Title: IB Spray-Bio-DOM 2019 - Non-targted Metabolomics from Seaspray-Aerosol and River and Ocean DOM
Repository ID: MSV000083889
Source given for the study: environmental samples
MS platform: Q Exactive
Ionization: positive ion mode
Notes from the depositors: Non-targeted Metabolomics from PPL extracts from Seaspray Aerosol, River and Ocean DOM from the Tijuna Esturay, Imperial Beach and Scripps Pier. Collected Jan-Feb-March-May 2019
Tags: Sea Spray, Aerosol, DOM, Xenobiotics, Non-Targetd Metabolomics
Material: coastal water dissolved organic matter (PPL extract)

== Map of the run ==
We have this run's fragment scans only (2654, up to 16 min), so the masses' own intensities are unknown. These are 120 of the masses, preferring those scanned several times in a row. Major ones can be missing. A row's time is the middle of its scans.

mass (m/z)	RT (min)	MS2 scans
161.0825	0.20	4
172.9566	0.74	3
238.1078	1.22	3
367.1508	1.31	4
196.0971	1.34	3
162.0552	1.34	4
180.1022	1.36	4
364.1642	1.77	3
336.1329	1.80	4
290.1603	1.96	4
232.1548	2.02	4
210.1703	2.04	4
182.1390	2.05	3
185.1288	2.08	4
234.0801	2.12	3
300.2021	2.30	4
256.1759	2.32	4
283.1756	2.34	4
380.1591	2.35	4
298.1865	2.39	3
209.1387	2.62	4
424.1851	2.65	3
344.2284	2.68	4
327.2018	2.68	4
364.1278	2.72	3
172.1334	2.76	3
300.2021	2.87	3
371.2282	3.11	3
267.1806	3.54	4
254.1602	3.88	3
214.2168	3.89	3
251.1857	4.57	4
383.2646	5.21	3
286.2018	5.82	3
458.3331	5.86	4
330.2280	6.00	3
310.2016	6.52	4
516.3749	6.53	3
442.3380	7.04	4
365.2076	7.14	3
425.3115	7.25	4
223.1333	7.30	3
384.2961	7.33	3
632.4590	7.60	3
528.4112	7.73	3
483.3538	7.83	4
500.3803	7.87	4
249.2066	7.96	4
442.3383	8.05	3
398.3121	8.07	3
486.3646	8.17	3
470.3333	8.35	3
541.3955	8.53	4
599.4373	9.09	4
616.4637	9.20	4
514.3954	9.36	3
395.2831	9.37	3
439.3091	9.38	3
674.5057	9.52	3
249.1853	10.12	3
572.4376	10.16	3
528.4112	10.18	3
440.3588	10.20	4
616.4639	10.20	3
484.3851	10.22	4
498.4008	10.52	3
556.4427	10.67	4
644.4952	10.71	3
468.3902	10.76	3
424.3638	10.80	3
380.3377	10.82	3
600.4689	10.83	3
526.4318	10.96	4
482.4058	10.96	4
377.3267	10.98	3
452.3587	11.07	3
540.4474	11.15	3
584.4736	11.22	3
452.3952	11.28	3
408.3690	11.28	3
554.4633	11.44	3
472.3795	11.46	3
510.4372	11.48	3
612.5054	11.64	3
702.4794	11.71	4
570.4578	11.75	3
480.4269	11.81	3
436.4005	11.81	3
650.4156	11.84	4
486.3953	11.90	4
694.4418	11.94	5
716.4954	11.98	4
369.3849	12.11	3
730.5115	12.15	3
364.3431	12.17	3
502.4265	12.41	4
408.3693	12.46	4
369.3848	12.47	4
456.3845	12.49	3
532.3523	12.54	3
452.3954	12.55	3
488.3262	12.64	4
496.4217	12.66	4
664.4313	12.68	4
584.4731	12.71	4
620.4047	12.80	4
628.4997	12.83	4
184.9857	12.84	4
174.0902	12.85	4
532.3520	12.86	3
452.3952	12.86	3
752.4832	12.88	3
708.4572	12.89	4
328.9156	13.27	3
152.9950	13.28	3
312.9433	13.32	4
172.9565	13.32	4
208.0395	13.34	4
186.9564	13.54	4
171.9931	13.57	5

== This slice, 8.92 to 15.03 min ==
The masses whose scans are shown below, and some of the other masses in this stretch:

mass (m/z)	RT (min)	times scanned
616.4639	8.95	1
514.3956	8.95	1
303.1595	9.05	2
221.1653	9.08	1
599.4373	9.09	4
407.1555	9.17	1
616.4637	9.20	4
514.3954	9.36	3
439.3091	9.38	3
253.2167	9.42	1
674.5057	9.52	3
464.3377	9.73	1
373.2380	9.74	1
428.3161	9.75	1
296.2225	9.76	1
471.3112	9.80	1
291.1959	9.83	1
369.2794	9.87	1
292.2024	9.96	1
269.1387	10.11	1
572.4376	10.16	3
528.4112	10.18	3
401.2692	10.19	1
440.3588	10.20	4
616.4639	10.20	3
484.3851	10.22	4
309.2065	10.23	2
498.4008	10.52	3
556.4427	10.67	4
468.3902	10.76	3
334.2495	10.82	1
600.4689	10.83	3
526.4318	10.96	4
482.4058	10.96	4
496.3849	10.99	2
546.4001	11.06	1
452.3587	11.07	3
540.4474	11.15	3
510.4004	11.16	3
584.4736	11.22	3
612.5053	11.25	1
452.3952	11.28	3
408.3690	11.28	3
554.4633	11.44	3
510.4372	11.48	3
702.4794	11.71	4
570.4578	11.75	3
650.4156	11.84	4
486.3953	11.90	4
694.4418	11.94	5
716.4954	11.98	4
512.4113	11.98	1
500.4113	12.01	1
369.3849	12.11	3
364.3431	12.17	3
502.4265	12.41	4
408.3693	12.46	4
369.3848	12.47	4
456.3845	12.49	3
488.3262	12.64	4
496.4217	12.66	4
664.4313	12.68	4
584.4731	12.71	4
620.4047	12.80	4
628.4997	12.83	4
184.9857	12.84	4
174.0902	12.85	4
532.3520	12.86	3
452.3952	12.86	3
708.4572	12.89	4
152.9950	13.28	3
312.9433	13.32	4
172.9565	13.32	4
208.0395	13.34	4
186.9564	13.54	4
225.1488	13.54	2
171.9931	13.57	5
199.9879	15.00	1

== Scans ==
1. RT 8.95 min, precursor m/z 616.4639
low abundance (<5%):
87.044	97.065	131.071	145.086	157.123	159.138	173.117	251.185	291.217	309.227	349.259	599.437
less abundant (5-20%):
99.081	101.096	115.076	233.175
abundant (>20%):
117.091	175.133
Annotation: [M+NH4]+ of C30H62O11: PPG (10), CC(O)COC(C)COC(C)COC(C)COC(C)COC(C)COC(C)COC(C)COC(C)COC(C)CO, or an isomer much like it. Class: Organooxygen compounds.
Peaks: 99.081 = C6H11O+ | 101.096 = C6H13O+ | 115.076 = C6H11O2+ | 117.091 = C6H13O2+ | 175.133 = C9H19O3+ | 233.175 = C12H25O4+
Possible structures for C30H62O11 [M+NH4]+ (probability): PPG (10), CC(O)COC(C)COC(C)COC(C)COC(C)COC(C)COC(C)COC(C)COC(C)COC(C)CO 48% | CC(O)COC(C)COC(C)COC(C)COC(C)COCC(C)OCC(C)OCC(C)OCC(C)OCC(C)O 10% | none of these 42%

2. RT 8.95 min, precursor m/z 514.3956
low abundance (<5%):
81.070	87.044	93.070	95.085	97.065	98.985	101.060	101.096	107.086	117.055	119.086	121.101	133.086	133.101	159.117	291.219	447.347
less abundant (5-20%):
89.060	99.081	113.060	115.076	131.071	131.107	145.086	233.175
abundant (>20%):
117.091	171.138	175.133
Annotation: Ion C25H56NO9+, likely [M+NH4]+ of C25H52O9; structure open. Class: Organooxygen compounds.
Peaks: 89.060 = C4H9O2+ | 99.081 = C6H11O+ | 101.096 = C6H13O+ | 113.060 = C6H9O2+ | 115.076 = C6H11O2+ | 117.091 = C6H13O2+ | 131.071 = C6H11O3+ | 131.107 = C7H15O2+ | 133.086 = C6H13O3+ | 145.086 = C7H13O3+ | 171.138 = C10H19O2+ | 175.133 = C9H19O3+ | 233.175 = C12H25O4+

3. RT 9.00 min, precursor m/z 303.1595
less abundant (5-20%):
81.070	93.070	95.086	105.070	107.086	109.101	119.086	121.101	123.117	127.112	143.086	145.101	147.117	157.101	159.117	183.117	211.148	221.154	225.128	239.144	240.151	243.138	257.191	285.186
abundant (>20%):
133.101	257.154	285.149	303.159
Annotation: Composition C18H23O4+; not identified further.
Peaks: 81.070 = C6H9+ | 93.070 = C7H9+ | 95.086 = C7H11+ | 105.070 = C8H9+ | 107.086 = C8H11+ | 109.101 = C8H13+ | 119.086 = C9H11+ | 121.101 = C9H13+ | 123.117 = C9H15+ | 127.112 = C8H15O+ | 133.101 = C10H13+ | 143.086 = C11H11+ | 145.101 = C11H13+ | 147.117 = C11H15+ | 157.101 = C12H13+ | 159.117 = C12H15+ | 183.117 = C14H15+ | 211.148 = C16H19+ loss of C2H4O4 | 221.154 = C14H21O2+ loss of C4H2O2 | 225.128 = C16H17O+ loss of C2H6O3 | 239.144 = C17H19O+ loss of CH2O2 + H2O | 240.151 = C17H20O+• | 243.138 = C16H19O2+ loss of C2H4O2 | 257.154 = C17H21O2+ loss of CH2O2 | 285.149 = C18H21O3+ loss of H2O | 303.159 = precursor

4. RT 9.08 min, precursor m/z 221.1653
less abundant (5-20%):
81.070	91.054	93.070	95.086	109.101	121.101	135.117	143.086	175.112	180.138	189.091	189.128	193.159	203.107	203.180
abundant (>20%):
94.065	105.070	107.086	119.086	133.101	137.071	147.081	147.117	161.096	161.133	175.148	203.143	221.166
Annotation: Ion C13H21N2O+, likely [M+H]+ of C13H20N2O; structure open. Class: Benzene and substituted derivatives.
Peaks: 81.070 = C6H9+ | 91.054 = C7H7+ | 93.070 = C7H9+ | 94.065 = C6H8N+ | 95.086 = C7H11+ | 105.070 = C8H9+ | 107.086 = C8H11+ | 109.101 = C8H13+ | 119.086 = C9H11+ | 121.101 = C9H13+ | 133.101 = C10H13+ loss of C3H8N2O | 135.117 = C10H15+ loss of C3H6N2O | 137.071 = C7H9N2O+ loss of C6H12 | 143.086 = C11H11+ | 147.081 = C10H11O+ loss of C3H10N2 | 147.117 = C11H15+ loss of C2H6N2O | 161.096 = C11H13O+ loss of C2H8N2 | 161.133 = C12H17+ loss of CH4N2O | 175.112 = C12H15O+ loss of CH6N2 | 180.138 = C11H18NO+ loss of C2H3N | 221.166 = precursor

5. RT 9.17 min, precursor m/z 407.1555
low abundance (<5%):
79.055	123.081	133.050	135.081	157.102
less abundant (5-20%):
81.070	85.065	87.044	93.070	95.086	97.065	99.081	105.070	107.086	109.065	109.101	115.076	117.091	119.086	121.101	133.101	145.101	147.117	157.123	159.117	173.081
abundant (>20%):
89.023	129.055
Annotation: Tentative composition C17H27O11+.
Peaks: 79.055 = C6H7+ | 81.070 = C6H9+ | 85.065 = C5H9O+ | 87.044 = C4H7O2+ | 89.023 = C3H5O3+ | 93.070 = C7H9+ | 95.086 = C7H11+ | 97.065 = C6H9O+ | 99.081 = C6H11O+ | 105.070 = C8H9+ | 107.086 = C8H11+ | 109.065 = C7H9O+ | 109.101 = C8H13+ | 115.076 = C6H11O2+ | 117.091 = C6H13O2+ | 119.086 = C9H11+ | 121.101 = C9H13+ | 123.081 = C8H11O+ | 129.055 = C6H9O3+ | 133.050 = C5H9O4+ | 133.101 = C10H13+ | 135.081 = C9H11O+ | 145.101 = C11H13+ | 147.117 = C11H15+ | 157.123 = C9H17O2+ | 159.117 = C12H15+ | 173.081 = C8H13O4+
Possible structures for C17H26O11 [M+H]+ (probability): C=CCOC(=O)OCCOCCOC(=O)OCCOCCOC(=O)OCC=C (in silico) 12% | none of these 88%

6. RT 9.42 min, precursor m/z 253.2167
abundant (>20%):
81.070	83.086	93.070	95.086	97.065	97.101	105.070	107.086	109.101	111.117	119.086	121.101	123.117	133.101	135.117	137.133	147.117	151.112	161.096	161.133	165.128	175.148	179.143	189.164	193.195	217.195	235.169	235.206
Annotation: Composition C16H29O2+; not identified further.
Peaks: 81.070 = C6H9+ | 83.086 = C6H11+ | 93.070 = C7H9+ | 95.086 = C7H11+ | 97.065 = C6H9O+ | 97.101 = C7H13+ | 105.070 = C8H9+ | 107.086 = C8H11+ | 109.101 = C8H13+ | 111.117 = C8H15+ | 119.086 = C9H11+ | 121.101 = C9H13+ | 123.117 = C9H15+ | 133.101 = C10H13+ | 135.117 = C10H15+ | 137.133 = C10H17+ | 151.112 = C10H15O+ | 165.128 = C11H17O+ loss of C5H12O | 175.148 = C13H19+ | 179.143 = C12H19O+ loss of C4H10O | 189.164 = C14H21+ | 193.195 = C14H25+ loss of C2H4O2 | 217.195 = C16H25+ loss of 2 H2O | 235.206 = C16H27O+ loss of H2O

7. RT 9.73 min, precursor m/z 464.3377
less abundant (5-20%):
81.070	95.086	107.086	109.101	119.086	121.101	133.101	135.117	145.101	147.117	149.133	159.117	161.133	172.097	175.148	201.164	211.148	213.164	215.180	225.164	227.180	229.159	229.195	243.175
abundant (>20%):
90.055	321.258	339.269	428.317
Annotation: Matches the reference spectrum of Ala-DCA. Formula C27H45NO5, ion [M+H]+, structure OC1CCC2(C)C(CCC3C2CC(O)C2(C)C(C(C)CCC(=O)NC(C)C(=O)O)CCC32)C1. Could also be Ala-HDCA (CC(NC(=O)CCC(C)C1CCC2C3CC(O)C4CC(O)CCC4(C)C3CCC12C)C(=O)O).
Peaks: 81.070 = C6H9+ | 90.055 = C3H8NO2+ | 95.086 = C7H11+ | 107.086 = C8H11+ | 109.101 = C8H13+ | 119.086 = C9H11+ | 121.101 = C9H13+ | 133.101 = C10H13+ | 135.117 = C10H15+ | 145.101 = C11H13+ | 147.117 = C11H15+ | 149.133 = C11H17+ | 159.117 = C12H15+ | 161.133 = C12H17+ | 172.097 = C8H14NO3+ | 175.148 = C13H19+ | 201.164 = C15H21+ | 211.148 = C16H19+ | 213.164 = C16H21+ | 215.180 = C16H23+ | 225.164 = C17H21+ | 227.180 = C17H23+ | 229.159 = C16H21O+ | 229.195 = C17H25+ | 243.175 = C17H23O+ | 321.258 = C24H33+ | 339.269 = C24H35O+ | 428.317 = C27H42NO3+ loss of 2 H2O

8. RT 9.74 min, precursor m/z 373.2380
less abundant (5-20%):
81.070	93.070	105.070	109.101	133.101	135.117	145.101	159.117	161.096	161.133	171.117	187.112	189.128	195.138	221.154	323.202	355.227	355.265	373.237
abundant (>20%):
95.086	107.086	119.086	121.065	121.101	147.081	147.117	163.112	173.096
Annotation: Composition C23H33O4+; not identified further. Class: Steroids and steroid derivatives.
Peaks: 81.070 = C6H9+ | 93.070 = C7H9+ | 95.086 = C7H11+ | 105.070 = C8H9+ | 107.086 = C8H11+ | 109.101 = C8H13+ | 119.086 = C9H11+ | 121.065 = C8H9O+ | 121.101 = C9H13+ | 133.101 = C10H13+ | 135.117 = C10H15+ | 145.101 = C11H13+ | 147.081 = C10H11O+ | 147.117 = C11H15+ | 159.117 = C12H15+ | 161.096 = C11H13O+ | 161.133 = C12H17+ | 163.112 = C11H15O+ | 171.117 = C13H15+ | 173.096 = C12H13O+ | 187.112 = C13H15O+ | 189.128 = C13H17O+ | 195.138 = C12H19O2+ | 221.154 = C14H21O2+ | 323.202 = C22H27O2+ | 355.227 = C23H31O3+ loss of H2O | 373.237 = precursor

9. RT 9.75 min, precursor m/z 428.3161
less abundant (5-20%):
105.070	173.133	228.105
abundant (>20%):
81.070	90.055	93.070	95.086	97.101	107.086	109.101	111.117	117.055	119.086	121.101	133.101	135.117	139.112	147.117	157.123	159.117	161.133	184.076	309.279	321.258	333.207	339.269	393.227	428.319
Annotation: Appears at about the same time as scan 7, and the two masses fit one molecule, C27H45NO5, as [M+H]+ there and [M+H-2H2O]+ here. That would make the ion C27H42NO3+.
Peaks: 81.070 = C6H9+ | 90.055 = C3H8NO2+ | 93.070 = C7H9+ | 95.086 = C7H11+ | 97.101 = C7H13+ | 105.070 = C8H9+ | 107.086 = C8H11+ | 109.101 = C8H13+ | 111.117 = C8H15+ | 117.055 = C5H9O3+ | 119.086 = C9H11+ | 121.101 = C9H13+ | 133.101 = C10H13+ | 135.117 = C10H15+ | 139.112 = C9H15O+ | 147.117 = C11H15+ | 157.123 = C9H17O2+ | 159.117 = C12H15+ | 161.133 = C12H17+ | 173.133 = C13H17+ | 184.076 = C12H10NO+ | 309.279 = C20H37O2+ | 321.258 = C24H33+ | 339.269 = C24H35O+ loss of C3H7NO2 | 428.319 = precursor

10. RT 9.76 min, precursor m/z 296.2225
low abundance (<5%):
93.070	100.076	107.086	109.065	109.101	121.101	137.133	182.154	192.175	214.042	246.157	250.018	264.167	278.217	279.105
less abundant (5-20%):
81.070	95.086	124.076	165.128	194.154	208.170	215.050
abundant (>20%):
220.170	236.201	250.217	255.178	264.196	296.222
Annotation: Ion C17H30NO3+, likely [M+H]+ of C17H29NO3; structure open.
Peaks: 81.070 = C6H9+ | 95.086 = C7H11+ | 100.076 = C5H10NO+ | 124.076 = C7H10NO+ | 165.128 = C11H17O+ | 194.154 = C12H20NO+ | 208.170 = C13H22NO+ loss of C4H8O2 | 220.170 = C14H22NO+ loss of C3H8O2 | 236.201 = C15H26NO+ loss of C2H4O2 | 250.217 = C16H28NO+ loss of CH2O2 | 264.196 = C16H26NO2+ loss of CH4O | 296.222 = precursor

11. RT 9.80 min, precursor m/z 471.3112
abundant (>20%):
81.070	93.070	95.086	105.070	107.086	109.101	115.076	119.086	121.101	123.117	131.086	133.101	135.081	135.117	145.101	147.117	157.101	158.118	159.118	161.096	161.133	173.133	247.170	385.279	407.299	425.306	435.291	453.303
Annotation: Composition C29H43O5+; not identified further.
Peaks: 81.070 = C6H9+ | 93.070 = C7H9+ | 95.086 = C7H11+ | 105.070 = C8H9+ | 107.086 = C8H11+ | 109.101 = C8H13+ | 115.076 = C6H11O2+ | 119.086 = C9H11+ | 121.101 = C9H13+ | 123.117 = C9H15+ | 131.086 = C10H11+ | 133.101 = C10H13+ | 135.081 = C9H11O+ | 135.117 = C10H15+ | 145.101 = C11H13+ | 147.117 = C11H15+ | 157.101 = C12H13+ | 159.118 = C12H15+ | 161.096 = C11H13O+ | 161.133 = C12H17+ | 173.133 = C13H17+ | 247.170 = C16H23O2+ | 425.306 = C28H41O3+ loss of CH2O2 | 435.291 = C29H39O3+ loss of 2 H2O
Possible structures for C29H42O5 [M+H]+ (probability): Camphoratin G, C=C(CCC(C)C1CCC2C3=C(C(=O)CC21C)C1(C)CCC(=O)C(C)C1CC3O)C(C)C(=O)O 7% | CC(=CCCC(C)C1CCC2(C)C3CCC45OCC3(C(=O)CC12C)C4CCC(=O)C5C)C(=O)O 4% | CC(=O)C1CCC2(C(=O)O)CCC3(C)C(CCC4C5(C)C=C(O)C(=O)C(C)(C)C5CCC43C)C12 4% | none of these 85%

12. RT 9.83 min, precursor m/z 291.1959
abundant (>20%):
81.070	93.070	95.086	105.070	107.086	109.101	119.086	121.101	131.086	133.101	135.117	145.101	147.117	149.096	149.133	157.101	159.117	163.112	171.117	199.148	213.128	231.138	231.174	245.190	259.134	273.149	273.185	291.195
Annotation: Level 3: related to the [M+H-H2O]+ ion of a known compound, C=C1CCC2C(C)(C(=O)O)CCCC2(C)C1CCC(=CCO)CO, with -C2H4 (-28.0313 Da). 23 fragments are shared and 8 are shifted. That gives C18H27O3+. The scaffold is a hypothesis.
Peaks: 81.070 = C6H9+ | 93.070 = C7H9+ | 95.086 = C7H11+ | 105.070 = C8H9+ | 107.086 = C8H11+ | 109.101 = C8H13+ | 119.086 = C9H11+ | 121.101 = C9H13+ | 131.086 = C10H11+ | 133.101 = C10H13+ | 135.117 = C10H15+ | 145.101 = C11H13+ | 147.117 = C11H15+ | 149.096 = C10H13O+ | 149.133 = C11H17+ | 157.101 = C12H13+ | 159.117 = C12H15+ | 163.112 = C11H15O+ | 171.117 = C13H15+ | 199.148 = C15H19+ loss of C3H8O3 | 245.190 = C17H25O+ loss of CH2O2 | 273.185 = C18H25O2+ loss of H2O | 291.195 = precursor

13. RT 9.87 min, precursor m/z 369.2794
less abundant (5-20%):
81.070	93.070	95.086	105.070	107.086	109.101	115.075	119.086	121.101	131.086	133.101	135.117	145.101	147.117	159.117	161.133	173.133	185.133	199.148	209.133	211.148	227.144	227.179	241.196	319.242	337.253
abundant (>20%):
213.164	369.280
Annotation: Composition C25H37O2+; not identified further. Class: Steroids and steroid derivatives.
Peaks: 81.070 = C6H9+ | 93.070 = C7H9+ | 95.086 = C7H11+ | 105.070 = C8H9+ | 107.086 = C8H11+ | 109.101 = C8H13+ | 115.075 = C6H11O2+ | 119.086 = C9H11+ | 121.101 = C9H13+ | 131.086 = C10H11+ | 133.101 = C10H13+ | 135.117 = C10H15+ | 145.101 = C11H13+ | 147.117 = C11H15+ | 159.117 = C12H15+ | 161.133 = C12H17+ | 173.133 = C13H17+ | 185.133 = C14H17+ | 199.148 = C15H19+ | 209.133 = C16H17+ | 211.148 = C16H19+ | 213.164 = C16H21+ | 227.144 = C16H19O+ | 227.179 = C17H23+ | 241.196 = C18H25+ | 319.242 = C24H31+ | 337.253 = C24H33O+ loss of CH4O | 369.280 = precursor

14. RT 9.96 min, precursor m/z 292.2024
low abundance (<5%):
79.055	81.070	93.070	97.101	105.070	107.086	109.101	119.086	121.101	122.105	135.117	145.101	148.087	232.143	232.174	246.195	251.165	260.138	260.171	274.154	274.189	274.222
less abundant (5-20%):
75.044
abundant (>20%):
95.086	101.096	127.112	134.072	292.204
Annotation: Tentative composition C16H26N3O2+.
Peaks: 75.044 = C3H7O2+ | 95.086 = C7H11+ | 101.096 = C6H13O+ | 127.112 = C8H15O+ | 134.072 = C7H8N3+ | 292.204 = precursor

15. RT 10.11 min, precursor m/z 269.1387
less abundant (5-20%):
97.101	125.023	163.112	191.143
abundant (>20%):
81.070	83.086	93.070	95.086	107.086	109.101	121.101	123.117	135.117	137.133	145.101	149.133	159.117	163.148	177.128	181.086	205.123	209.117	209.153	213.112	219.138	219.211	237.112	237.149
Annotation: Ion C14H21O5+, likely [M+H]+ of C14H20O5; structure open.
Peaks: 81.070 = C6H9+ | 83.086 = C6H11+ | 93.070 = C7H9+ | 95.086 = C7H11+ | 97.101 = C7H13+ | 107.086 = C8H11+ | 109.101 = C8H13+ | 121.101 = C9H13+ | 123.117 = C9H15+ | 125.023 = C6H5O3+ | 135.117 = C10H15+ | 137.133 = C10H17+ | 145.101 = C11H13+ | 149.133 = C11H17+ | 159.117 = C12H15+ | 163.112 = C11H15O+ | 163.148 = C12H19+ | 177.128 = C12H17O+ loss of C2H4O4 | 181.086 = C10H13O3+ loss of C4H8O2 | 191.143 = C13H19O+ loss of CH2O4 | 205.123 = C13H17O2+ loss of CH2O2 + H2O | 209.117 = C12H17O3+ loss of C2H4O2 | 213.112 = C11H17O4+ loss of C3H4O | 237.112 = C13H17O4+ loss of CH4O

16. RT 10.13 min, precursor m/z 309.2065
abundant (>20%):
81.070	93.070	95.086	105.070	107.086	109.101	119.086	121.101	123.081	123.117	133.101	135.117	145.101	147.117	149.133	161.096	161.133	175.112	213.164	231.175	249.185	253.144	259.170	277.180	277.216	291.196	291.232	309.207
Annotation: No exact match. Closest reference: FA 18:3;O ([M+H-H2O]+ 277.2162), shifted by +31.9898 (+O2). (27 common, 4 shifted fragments) That gives C18H29O4+. Treat the relationship as a lead only.
Peaks: 81.070 = C6H9+ | 93.070 = C7H9+ | 95.086 = C7H11+ | 105.070 = C8H9+ | 107.086 = C8H11+ | 109.101 = C8H13+ | 119.086 = C9H11+ | 121.101 = C9H13+ | 123.117 = C9H15+ | 133.101 = C10H13+ | 135.117 = C10H15+ | 145.101 = C11H13+ | 147.117 = C11H15+ | 149.133 = C11H17+ | 161.096 = C11H13O+ | 161.133 = C12H17+ | 213.164 = C16H21+ | 231.175 = C16H23O+ loss of C2H6O3 | 249.185 = C16H25O2+ loss of C2H4O2 | 253.144 = C14H21O4+ loss of C4H8 | 259.170 = C17H23O2+ | 291.196 = C18H27O3+ loss of H2O | 309.207 = precursor

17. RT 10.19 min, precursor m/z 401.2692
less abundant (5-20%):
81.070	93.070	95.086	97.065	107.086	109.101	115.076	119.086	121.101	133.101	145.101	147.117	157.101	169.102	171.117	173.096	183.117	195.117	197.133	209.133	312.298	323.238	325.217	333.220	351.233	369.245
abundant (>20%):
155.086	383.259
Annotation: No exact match. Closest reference: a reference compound, COC(=O)CCC(C)C1CCC2C3CC(=O)C4CC(O)CCC4(C)C3CCC12C ([M+H]+ 405.2999), shifted by -4.0313 (-H4). (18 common, 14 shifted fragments) Formula C25H36O4, [M+H]+. The scaffold is a hypothesis.
Peaks: 81.070 = C6H9+ | 93.070 = C7H9+ | 95.086 = C7H11+ | 107.086 = C8H11+ | 109.101 = C8H13+ | 115.076 = C6H11O2+ | 119.086 = C9H11+ | 121.101 = C9H13+ | 133.101 = C10H13+ | 145.101 = C11H13+ | 147.117 = C11H15+ | 155.086 = C12H11+ | 157.101 = C12H13+ | 169.102 = C13H13+ | 171.117 = C13H15+ | 173.096 = C12H13O+ | 183.117 = C14H15+ | 195.117 = C15H15+ | 197.133 = C15H17+ | 209.133 = C16H17+ | 351.233 = C24H31O2+ | 383.259 = C25H35O3+ loss of H2O

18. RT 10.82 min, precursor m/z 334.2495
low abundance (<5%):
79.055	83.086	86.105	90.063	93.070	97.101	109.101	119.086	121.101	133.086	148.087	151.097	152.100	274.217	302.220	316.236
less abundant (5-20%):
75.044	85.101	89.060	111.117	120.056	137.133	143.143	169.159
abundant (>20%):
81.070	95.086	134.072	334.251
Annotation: Tentative composition C19H32N3O2+.
Peaks: 75.044 = C3H7O2+ | 81.070 = C6H9+ | 83.086 = C6H11+ | 85.101 = C6H13+ | 95.086 = C7H11+ | 111.117 = C8H15+ | 120.056 = C6H6N3+ | 134.072 = C7H8N3+ | 137.133 = C10H17+ | 143.143 = C9H19O+ | 169.159 = C11H21O+ | 334.251 = precursor

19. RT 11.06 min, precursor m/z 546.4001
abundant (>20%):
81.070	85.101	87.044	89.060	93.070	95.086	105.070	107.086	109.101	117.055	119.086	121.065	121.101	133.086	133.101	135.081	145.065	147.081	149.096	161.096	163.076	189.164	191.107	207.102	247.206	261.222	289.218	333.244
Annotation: Tentative composition C29H56NO8+.
Peaks: 81.070 = C6H9+ | 85.101 = C6H13+ | 87.044 = C4H7O2+ | 93.070 = C7H9+ | 95.086 = C7H11+ | 105.070 = C8H9+ | 107.086 = C8H11+ | 109.101 = C8H13+ | 117.055 = C5H9O3+ | 119.086 = C9H11+ | 121.065 = C8H9O+ | 121.101 = C9H13+ | 133.101 = C10H13+ | 135.081 = C9H11O+ | 145.065 = C10H9O+ | 147.081 = C10H11O+ | 149.096 = C10H13O+ | 161.096 = C11H13O+ | 163.076 = C10H11O2+ | 189.164 = C14H21+ | 191.107 = C12H15O2+ | 207.102 = C12H15O3+ | 247.206 = C17H27O+ | 261.222 = C18H29O+ | 289.218 = C19H29O2+

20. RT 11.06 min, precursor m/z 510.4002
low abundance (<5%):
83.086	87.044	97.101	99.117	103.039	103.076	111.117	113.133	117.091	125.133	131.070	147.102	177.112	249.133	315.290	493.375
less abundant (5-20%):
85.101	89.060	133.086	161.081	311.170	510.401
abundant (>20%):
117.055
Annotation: [M+NH4]+ of C26H52O8; a weak lead is CCCCCCCCCCCCCOCCOCCOCCOCCOCCOCC(=O)OC or something close to it. Class: Carboxylic acids and derivatives.
Peaks: 85.101 = C6H13+ | 89.060 = C4H9O2+ | 117.055 = C5H9O3+ | 133.086 = C6H13O3+ | 161.081 = C7H13O4+ | 311.170 = C13H27O8+ | 510.401 = precursor

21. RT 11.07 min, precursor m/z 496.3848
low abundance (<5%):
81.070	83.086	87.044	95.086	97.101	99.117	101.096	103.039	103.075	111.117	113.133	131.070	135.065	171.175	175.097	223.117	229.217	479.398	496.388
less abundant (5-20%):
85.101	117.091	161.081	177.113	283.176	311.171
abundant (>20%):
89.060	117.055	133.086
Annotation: Likely CCCCCCCCCCCCOCCOCCOCCOCCOCCOCC(=O)OC or a close isomer (C25H50O8, [M+NH4]+). Class: Carboxylic acids and derivatives.
Peaks: 85.101 = C6H13+ | 89.060 = C4H9O2+ | 117.055 = C5H9O3+ | 117.091 = C6H13O2+ | 133.086 = C6H13O3+ | 161.081 = C7H13O4+ | 177.113 = C8H17O4+ | 283.176 = C12H27O7+ | 311.171 = C13H27O8+ | 496.388 = precursor

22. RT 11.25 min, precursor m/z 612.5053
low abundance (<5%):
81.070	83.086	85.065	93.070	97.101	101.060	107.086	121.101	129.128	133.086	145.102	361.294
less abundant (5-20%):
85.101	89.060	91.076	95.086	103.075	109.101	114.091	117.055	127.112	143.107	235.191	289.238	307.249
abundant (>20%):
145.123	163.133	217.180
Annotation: Ion C32H70NO9+, likely [M+NH4]+ of C32H66O9; structure open.
Peaks: 81.070 = C6H9+ | 85.101 = C6H13+ | 91.076 = C4H11O2+ | 95.086 = C7H11+ | 103.075 = C5H11O2+ | 109.101 = C8H13+ | 117.055 = C5H9O3+ | 127.112 = C8H15O+ | 143.107 = C8H15O2+ | 145.123 = C8H17O2+ | 163.133 = C8H19O3+ | 217.180 = C12H25O3+ | 235.191 = C12H27O4+ | 289.238 = C16H33O4+
Possible structures for C32H66O9 [M+NH4]+ (probability): CCC(O)COC(CC)COC(CC)COC(CC)COC(CC)COC(CC)COC(CC)COC(CC)CO 10% | OCCCCOCCCCOCCCCOCCCCOCCCCOCCCCOCCCCOCCCCO 7% | none of these 83%

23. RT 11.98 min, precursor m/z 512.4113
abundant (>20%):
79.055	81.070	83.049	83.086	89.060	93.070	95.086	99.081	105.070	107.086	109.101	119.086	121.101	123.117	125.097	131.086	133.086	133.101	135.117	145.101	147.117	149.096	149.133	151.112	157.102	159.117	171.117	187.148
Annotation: Tentative composition C33H54NO3+.
Peaks: 79.055 = C6H7+ | 81.070 = C6H9+ | 83.049 = C5H7O+ | 83.086 = C6H11+ | 93.070 = C7H9+ | 95.086 = C7H11+ | 99.081 = C6H11O+ | 105.070 = C8H9+ | 107.086 = C8H11+ | 109.101 = C8H13+ | 119.086 = C9H11+ | 121.101 = C9H13+ | 123.117 = C9H15+ | 125.097 = C8H13O+ | 131.086 = C10H11+ | 133.101 = C10H13+ | 135.117 = C10H15+ | 145.101 = C11H13+ | 147.117 = C11H15+ | 149.096 = C10H13O+ | 149.133 = C11H17+ | 151.112 = C10H15O+ | 157.102 = C12H13+ | 159.117 = C12H15+ | 171.117 = C13H15+ | 187.148 = C14H19+

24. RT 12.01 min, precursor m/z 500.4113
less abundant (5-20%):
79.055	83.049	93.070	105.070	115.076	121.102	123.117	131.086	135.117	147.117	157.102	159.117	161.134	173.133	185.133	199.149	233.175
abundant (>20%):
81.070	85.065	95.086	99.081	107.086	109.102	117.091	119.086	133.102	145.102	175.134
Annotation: Ion C32H54NO3+, likely [M+NH4]+ of C32H50O3; structure open.
Peaks: 79.055 = C6H7+ | 81.070 = C6H9+ | 83.049 = C5H7O+ | 85.065 = C5H9O+ | 93.070 = C7H9+ | 95.086 = C7H11+ | 99.081 = C6H11O+ | 105.070 = C8H9+ | 107.086 = C8H11+ | 109.102 = C8H13+ | 115.076 = C6H11O2+ | 117.091 = C6H13O2+ | 119.086 = C9H11+ | 121.102 = C9H13+ | 123.117 = C9H15+ | 131.086 = C10H11+ | 133.102 = C10H13+ | 135.117 = C10H15+ | 145.102 = C11H13+ | 147.117 = C11H15+ | 157.102 = C12H13+ | 159.117 = C12H15+ | 161.134 = C12H17+ | 173.133 = C13H17+ | 175.134 = C9H19O3+ | 185.133 = C14H17+ | 199.149 = C15H19+

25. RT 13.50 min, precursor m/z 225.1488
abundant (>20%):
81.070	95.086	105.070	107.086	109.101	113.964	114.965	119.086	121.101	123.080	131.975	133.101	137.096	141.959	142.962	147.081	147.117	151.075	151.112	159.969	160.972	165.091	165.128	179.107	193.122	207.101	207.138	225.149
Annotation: Composition C13H21O3+; not identified further.
Peaks: 81.070 = C6H9+ | 95.086 = C7H11+ | 105.070 = C8H9+ | 107.086 = C8H11+ | 109.101 = C8H13+ | 119.086 = C9H11+ | 121.101 = C9H13+ | 123.080 = C8H11O+ | 133.101 = C10H13+ loss of C3H8O3 | 137.096 = C9H13O+ loss of C4H8O2 | 147.081 = C10H11O+ | 147.117 = C11H15+ loss of C2H6O3 | 151.075 = C9H11O2+ loss of C4H10O | 151.112 = C10H15O+ loss of C3H6O2 | 165.091 = C10H13O2+ loss of C3H8O | 165.128 = C11H17O+ loss of C2H4O2 | 179.107 = C11H15O2+ loss of C2H6O | 193.122 = C12H17O2+ loss of CH4O | 207.138 = C13H19O2+ loss of H2O | 225.149 = precursor

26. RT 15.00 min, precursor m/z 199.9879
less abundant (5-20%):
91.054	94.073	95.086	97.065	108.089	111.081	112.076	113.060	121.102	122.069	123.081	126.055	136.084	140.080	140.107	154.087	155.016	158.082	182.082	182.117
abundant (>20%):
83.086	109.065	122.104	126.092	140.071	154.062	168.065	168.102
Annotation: Likely inorganic or metal-containing ion. A better scan would help confirm this.

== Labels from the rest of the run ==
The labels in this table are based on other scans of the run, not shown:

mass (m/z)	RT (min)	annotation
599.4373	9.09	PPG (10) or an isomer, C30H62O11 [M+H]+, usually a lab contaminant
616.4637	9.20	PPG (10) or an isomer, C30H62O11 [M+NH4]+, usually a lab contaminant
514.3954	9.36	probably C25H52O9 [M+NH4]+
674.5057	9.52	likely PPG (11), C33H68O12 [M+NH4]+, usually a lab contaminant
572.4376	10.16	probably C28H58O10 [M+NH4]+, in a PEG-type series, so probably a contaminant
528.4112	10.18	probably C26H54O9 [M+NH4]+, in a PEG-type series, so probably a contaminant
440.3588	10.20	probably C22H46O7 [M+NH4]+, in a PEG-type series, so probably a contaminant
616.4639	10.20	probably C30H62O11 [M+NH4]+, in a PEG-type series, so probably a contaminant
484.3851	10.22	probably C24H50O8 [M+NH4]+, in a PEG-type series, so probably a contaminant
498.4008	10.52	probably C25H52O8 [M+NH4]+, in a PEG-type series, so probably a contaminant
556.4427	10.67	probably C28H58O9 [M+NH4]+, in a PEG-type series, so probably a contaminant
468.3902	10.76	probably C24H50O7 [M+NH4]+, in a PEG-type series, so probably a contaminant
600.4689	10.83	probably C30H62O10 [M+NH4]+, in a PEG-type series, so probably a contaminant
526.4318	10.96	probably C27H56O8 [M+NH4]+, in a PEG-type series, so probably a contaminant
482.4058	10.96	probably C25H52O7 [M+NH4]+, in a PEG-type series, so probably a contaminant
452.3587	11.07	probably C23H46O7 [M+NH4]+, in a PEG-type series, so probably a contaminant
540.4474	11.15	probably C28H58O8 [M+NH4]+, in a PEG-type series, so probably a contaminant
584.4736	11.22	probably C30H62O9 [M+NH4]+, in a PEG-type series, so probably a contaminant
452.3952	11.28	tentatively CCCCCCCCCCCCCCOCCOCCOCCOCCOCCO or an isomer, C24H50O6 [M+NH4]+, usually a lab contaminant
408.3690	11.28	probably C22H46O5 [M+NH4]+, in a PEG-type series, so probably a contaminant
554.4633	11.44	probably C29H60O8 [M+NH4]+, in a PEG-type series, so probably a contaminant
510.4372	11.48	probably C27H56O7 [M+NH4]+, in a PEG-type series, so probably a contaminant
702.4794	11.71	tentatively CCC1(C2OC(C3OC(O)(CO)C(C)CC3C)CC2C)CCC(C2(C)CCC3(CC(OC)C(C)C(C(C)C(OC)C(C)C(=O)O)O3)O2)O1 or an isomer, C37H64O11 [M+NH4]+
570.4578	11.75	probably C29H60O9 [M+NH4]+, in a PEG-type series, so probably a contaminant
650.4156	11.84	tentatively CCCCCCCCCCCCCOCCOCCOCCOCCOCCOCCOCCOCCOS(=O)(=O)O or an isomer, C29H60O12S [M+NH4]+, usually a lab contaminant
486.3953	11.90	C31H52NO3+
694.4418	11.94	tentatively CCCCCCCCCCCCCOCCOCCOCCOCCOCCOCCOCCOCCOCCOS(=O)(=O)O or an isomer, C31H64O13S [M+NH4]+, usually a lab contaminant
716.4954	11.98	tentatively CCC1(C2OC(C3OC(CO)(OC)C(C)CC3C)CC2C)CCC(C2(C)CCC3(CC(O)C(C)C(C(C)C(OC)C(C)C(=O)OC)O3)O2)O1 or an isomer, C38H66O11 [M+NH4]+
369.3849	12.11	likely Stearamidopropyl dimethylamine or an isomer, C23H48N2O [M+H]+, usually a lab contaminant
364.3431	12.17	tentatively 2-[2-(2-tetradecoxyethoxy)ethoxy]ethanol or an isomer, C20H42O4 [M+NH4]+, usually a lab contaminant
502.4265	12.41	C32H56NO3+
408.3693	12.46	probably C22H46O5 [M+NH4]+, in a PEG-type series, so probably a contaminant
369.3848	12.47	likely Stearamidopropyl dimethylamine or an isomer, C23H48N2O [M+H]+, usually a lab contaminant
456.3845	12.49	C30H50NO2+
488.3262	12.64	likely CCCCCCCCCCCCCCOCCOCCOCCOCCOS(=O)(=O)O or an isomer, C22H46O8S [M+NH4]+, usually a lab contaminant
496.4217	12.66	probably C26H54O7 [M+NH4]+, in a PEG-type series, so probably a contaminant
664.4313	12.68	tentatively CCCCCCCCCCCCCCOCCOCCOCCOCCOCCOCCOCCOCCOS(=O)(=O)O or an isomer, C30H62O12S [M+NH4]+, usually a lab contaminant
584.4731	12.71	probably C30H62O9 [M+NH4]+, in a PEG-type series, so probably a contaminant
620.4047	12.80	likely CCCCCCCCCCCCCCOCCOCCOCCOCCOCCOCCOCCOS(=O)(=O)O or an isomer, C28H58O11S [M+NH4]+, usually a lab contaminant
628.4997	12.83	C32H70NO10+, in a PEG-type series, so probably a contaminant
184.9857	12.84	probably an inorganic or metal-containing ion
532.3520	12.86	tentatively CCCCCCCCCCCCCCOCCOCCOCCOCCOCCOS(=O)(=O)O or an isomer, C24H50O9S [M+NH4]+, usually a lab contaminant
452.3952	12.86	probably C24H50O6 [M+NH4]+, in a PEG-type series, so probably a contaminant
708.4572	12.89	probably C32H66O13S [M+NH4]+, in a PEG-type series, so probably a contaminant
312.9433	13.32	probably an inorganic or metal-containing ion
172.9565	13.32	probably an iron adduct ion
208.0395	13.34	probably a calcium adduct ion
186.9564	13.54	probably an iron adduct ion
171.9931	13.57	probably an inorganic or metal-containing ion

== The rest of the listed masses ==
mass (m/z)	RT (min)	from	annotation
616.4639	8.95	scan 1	PPG (10) or an isomer, C30H62O11 [M+NH4]+, usually a lab contaminant
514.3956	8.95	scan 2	probably C25H52O9 [M+NH4]+
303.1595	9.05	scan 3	C18H23O4+
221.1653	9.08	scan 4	probably C13H20N2O [M+H]+
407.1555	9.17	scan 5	tentatively C17H27O11+
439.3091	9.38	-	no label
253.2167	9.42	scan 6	C16H29O2+
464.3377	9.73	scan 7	putatively Ala-DCA or an isomer, C27H45NO5 [M+H]+
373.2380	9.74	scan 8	C23H33O4+
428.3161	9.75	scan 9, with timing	probably [M+H-2H2O]+ of the molecule that gives 464.3377 (putatively Ala-DCA or an isomer)
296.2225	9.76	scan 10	probably C17H29NO3 [M+H]+
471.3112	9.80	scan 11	C29H43O5+
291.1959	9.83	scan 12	C18H27O3+
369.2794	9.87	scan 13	C25H37O2+
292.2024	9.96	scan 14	tentatively C16H26N3O2+
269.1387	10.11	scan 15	probably C14H20O5 [M+H]+
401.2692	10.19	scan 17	probably C25H36O4 [M+H]+
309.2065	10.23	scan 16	C18H29O4+
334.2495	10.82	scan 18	tentatively C19H32N3O2+
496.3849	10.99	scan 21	likely CCCCCCCCCCCCOCCOCCOCCOCCOCCOCC(=O)OC or an isomer, C25H50O8 [M+NH4]+, usually a lab contaminant
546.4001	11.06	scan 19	tentatively C29H56NO8+, in a PEG-type series, so probably a contaminant
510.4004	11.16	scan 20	tentatively CCCCCCCCCCCCCOCCOCCOCCOCCOCCOCC(=O)OC or an isomer, C26H52O8 [M+NH4]+, usually a lab contaminant
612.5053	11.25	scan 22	probably C32H66O9 [M+NH4]+, in a PEG-type series, so probably a contaminant
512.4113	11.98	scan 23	tentatively C33H54NO3+
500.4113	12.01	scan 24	probably C32H50O3 [M+NH4]+
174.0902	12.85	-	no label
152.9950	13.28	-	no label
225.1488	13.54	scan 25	C13H21O3+
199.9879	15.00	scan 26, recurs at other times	probably an inorganic or metal-containing ion (perhaps background, or a peak's tail)

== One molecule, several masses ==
- At 9.73 min, 2 masses probably come from one molecule, putatively Ala-DCA or an isomer (C27H45NO5): 464.3377 [M+H]+ and 428.3161 [M+H-2H2O]+.